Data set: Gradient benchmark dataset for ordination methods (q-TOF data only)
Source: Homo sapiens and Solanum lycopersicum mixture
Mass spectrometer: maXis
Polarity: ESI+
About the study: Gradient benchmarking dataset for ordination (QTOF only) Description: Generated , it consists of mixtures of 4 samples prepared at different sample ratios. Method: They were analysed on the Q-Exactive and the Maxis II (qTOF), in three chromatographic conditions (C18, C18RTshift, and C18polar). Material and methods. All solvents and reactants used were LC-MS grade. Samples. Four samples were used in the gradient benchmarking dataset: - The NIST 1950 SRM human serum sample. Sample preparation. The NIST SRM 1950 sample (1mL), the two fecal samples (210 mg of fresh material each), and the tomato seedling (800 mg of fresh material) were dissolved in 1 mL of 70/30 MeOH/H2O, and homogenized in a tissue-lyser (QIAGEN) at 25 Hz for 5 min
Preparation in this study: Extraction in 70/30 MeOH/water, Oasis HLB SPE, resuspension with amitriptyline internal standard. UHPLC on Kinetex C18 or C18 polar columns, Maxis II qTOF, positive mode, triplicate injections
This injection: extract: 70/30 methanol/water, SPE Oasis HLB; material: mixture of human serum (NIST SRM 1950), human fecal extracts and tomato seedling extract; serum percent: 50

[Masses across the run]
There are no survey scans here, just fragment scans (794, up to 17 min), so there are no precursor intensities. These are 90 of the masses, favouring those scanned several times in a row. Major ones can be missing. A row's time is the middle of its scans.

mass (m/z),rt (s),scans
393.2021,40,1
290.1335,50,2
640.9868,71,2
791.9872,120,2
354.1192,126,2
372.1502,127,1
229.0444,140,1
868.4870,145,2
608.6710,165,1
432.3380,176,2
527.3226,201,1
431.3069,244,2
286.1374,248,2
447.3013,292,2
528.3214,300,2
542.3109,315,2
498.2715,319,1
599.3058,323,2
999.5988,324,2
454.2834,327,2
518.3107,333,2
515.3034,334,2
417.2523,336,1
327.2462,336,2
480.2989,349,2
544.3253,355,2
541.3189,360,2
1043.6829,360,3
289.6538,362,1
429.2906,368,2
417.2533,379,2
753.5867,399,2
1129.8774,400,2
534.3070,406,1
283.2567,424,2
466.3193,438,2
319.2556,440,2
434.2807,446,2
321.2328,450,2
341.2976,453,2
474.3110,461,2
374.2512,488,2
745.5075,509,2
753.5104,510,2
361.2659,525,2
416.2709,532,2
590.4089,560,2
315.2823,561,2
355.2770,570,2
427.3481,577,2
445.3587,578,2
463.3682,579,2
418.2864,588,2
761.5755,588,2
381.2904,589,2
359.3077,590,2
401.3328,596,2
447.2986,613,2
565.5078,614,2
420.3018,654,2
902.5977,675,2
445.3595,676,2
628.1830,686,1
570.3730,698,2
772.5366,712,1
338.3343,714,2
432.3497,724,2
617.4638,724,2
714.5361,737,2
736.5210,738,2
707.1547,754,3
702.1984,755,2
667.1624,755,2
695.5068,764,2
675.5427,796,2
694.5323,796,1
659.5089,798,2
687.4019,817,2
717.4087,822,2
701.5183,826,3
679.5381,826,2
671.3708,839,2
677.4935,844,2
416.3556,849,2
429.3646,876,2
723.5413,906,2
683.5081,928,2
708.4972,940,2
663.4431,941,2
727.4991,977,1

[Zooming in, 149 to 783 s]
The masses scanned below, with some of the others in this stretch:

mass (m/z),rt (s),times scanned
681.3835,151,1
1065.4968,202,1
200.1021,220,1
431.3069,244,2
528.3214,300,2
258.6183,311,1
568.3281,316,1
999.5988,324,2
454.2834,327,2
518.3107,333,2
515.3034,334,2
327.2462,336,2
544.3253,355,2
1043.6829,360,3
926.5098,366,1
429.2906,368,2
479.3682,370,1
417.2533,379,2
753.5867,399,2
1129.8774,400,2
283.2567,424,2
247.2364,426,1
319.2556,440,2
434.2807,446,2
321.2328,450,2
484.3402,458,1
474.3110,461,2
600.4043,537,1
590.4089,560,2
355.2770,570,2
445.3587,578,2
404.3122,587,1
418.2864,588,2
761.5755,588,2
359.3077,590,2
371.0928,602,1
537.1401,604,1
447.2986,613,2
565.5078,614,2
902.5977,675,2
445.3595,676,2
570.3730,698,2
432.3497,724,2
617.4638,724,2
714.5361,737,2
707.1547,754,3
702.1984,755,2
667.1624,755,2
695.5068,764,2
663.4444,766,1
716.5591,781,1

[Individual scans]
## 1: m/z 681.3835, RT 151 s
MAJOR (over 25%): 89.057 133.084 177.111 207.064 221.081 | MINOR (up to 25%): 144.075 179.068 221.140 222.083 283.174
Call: Best ion formula, uncertain: C36H57O12+. This ion alone may not settle the call.

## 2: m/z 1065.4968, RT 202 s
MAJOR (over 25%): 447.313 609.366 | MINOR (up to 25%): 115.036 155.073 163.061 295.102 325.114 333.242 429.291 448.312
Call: Likely formula C50H78O24 ([M+H]+, ion C50H79O24+). What was isolated is the M+2 isotope of that ion.

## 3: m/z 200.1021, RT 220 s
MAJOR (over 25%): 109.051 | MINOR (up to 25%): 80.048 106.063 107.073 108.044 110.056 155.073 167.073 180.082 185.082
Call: Best ion formula, uncertain: C8H14N3O3+. This scan alone may not settle the call.

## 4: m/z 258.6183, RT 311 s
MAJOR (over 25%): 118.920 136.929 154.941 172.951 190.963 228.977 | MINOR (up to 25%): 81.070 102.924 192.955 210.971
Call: Reads as inorganic or metal-containing ion.

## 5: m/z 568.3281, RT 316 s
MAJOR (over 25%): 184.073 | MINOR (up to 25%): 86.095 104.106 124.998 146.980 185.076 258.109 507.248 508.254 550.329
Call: Tentatively the lipid PC 18:1;O2 (C26H50NO10P, [M+H]+).

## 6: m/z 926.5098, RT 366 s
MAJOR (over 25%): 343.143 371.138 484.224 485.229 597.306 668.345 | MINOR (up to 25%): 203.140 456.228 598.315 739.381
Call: Assigned ions: 668.345 C30H54NO15+, 597.306 C27H49O14+, 484.224 C34H30NO2+. Best ion formula, uncertain: C47H76NO17+.
Possible structures for C47H75NO17 [M+H]+ (probability):
Nystatin, CC1C=CC=CCCC=CC=CC=CC=CC(OC2OC(C)C(O)C(N)C2O)CC2OC(O)(CC(O)C(O)CCC(O)CC(O)CC(O)CC(=O)OC(C)C(C)C1O)CC(O)C2C(=O)O: 0.11
CC1C=CC=CCCC=CC=CC=CC=CC(OC2OC(C)C(O)C(N)C2O)CC(O)C(C(=O)O)C(O)CC(=O)CC(O)C(O)CCC(O)CC(O)CC(O)CC(=O)OC(C)C(C)C1O: 0.05
Amphotericin A, CC1C=CC=CCCC=CC=CC=CC=CC(OC2OC(C)C(O)C(N)C2O)CC2OC(O)(CC(O)CC(O)C(O)CCC(O)CC(O)CC(=O)OC(C)C(C)C1O)CC(O)C2C(=O)O: 0.03
not listed: 0.81

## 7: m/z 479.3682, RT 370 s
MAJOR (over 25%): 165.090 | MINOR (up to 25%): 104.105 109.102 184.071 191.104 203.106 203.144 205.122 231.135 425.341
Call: Likely formula C29H50O5 ([M+H]+, ion C29H51O5+). This scan alone may not settle the call.
Possible structures for C29H50O5 [M+H]+ (probability):
Cc1c(C)c2c(c(C)c1O)CCC(C)(CCCC(C)CCCC(C)(O)CCC(O)C(C)(C)O)O2: 0.24
Cc1c(C)c2c(c(C)c1O)CCC(C)(CCCC(CO)CCCC(CO)CCCC(C)CO)O2: 0.08
CCC(O)C(O)CCC(C)(O)CCCC(C)CCCC1(C)CCc2c(C)c(O)c(C)c(C)c2O1: 0.06
not listed: 0.62

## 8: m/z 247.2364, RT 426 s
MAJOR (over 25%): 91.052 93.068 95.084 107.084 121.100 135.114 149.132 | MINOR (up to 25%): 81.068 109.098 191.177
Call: Best ion formula, uncertain: C16H32Na+.

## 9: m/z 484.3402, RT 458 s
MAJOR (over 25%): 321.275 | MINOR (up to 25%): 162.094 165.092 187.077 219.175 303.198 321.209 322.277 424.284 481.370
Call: Best ion formula, uncertain: C30H46NO4+. This scan alone may not settle the call.

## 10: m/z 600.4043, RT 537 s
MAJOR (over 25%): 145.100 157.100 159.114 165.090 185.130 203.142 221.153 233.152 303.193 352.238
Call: Tentatively the lipid LPC 24:4 (C32H58NO7P, [M+H]+). This scan alone may not settle the call.

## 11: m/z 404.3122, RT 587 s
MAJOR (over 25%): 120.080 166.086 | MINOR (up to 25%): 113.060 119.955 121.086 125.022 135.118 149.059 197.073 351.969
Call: Fragments: 166.086 C9H12NO2+, 149.059 C9H9O2+, 125.022 C6H5O3+, 120.080 C8H10N+. [M+H]+ of C25H41NO3: Phe-C16:0, CCCCCCCCCCCCCCCC(=O)NC(Cc1ccccc1)C(=O)O, or an isomer much like it.

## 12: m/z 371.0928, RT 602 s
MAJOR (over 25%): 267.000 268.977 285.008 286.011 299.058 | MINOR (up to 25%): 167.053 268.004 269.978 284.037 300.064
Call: Reads as siloxane background ion.

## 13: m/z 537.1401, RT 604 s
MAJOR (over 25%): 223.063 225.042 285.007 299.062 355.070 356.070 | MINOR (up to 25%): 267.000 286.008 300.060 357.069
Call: Reads as siloxane background ion.

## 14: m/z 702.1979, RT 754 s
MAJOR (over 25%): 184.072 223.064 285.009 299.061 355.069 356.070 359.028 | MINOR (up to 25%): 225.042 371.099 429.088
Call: Reads as siloxane background ion.

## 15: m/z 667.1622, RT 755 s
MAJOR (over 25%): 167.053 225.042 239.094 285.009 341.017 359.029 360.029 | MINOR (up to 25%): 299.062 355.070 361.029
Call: Reads as siloxane background ion.

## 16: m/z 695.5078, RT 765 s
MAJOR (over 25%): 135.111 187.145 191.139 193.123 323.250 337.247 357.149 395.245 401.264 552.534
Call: Best ion formula, uncertain: C40H71O9+. This ion alone may not settle the call.

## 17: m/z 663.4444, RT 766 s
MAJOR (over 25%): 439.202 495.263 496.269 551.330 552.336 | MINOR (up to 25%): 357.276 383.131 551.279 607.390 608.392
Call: [M+H]+ of C42H63O4P, probably Tris(2,4-di-tert-butylphenyl)phosphate, CC(C)(C)c1ccc(OP(=O)(Oc2ccc(C(C)(C)C)cc2C(C)(C)C)Oc2ccc(C(C)(C)C)cc2C(C)(C)C)c(C(C)(C)C)c1.
Possible structures for C42H63O4P [M+H]+ (probability):
Tris(2,4-di-tert-butylphenyl)phosphate, CC(C)(C)c1ccc(OP(=O)(Oc2ccc(C(C)(C)C)cc2C(C)(C)C)Oc2ccc(C(C)(C)C)cc2C(C)(C)C)c(C(C)(C)C)c1: 0.81
not listed: 0.19

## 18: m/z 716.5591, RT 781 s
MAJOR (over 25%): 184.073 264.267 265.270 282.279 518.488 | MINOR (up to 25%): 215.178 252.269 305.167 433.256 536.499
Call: Peaks explained: 536.499 C34H66NO3+, 518.488 C34H64NO2+, 282.279 C18H36NO+, 264.267 C18H34N+, 252.269 C17H34N+, 215.178 C16H23+. Likely formula C40H77NO9 ([M+H]+, ion C40H78NO9+).

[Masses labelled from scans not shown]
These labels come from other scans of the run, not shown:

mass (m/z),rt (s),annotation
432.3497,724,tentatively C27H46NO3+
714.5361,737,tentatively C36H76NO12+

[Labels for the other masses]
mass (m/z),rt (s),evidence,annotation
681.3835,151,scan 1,tentatively C36H57O12+
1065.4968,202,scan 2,perhaps an isotope peak of C50H79O24+
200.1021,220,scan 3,tentatively C8H14N3O3+
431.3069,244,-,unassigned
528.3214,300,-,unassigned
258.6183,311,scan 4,probably an inorganic or metal-containing ion
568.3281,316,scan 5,"tentatively PC 18:1;O2, C26H50NO10P [M+H]+"
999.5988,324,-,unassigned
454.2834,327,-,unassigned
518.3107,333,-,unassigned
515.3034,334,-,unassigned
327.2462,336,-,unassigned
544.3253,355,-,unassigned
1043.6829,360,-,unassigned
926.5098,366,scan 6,tentatively C47H76NO17+
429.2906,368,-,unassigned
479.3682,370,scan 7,probably C29H50O5 [M+H]+
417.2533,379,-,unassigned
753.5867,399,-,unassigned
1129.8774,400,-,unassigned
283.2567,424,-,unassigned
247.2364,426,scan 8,tentatively C16H32Na+
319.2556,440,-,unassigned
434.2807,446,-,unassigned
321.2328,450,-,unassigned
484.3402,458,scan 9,tentatively C30H46NO4+
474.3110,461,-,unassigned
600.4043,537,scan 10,"tentatively LPC 24:4, C32H58NO7P [M+H]+"
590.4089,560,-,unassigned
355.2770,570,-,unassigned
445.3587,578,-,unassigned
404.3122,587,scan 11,"Phe-C16:0 or an isomer, C25H41NO3 [M+H]+"
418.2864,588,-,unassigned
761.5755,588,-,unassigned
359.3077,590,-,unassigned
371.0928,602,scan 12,probably a siloxane background ion
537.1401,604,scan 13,probably a siloxane background ion
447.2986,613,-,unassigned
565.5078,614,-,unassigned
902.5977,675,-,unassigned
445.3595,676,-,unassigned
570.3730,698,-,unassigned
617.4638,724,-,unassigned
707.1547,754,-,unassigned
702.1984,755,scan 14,probably a siloxane background ion
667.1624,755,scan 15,probably a siloxane background ion
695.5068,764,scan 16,tentatively C40H71O9+
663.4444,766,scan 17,"likely Tris(2,4-di-tert-butylphenyl)phosphate, C42H63O4P [M+H]+, usually a lab contaminant"
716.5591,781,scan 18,probably C40H77NO9 [M+H]+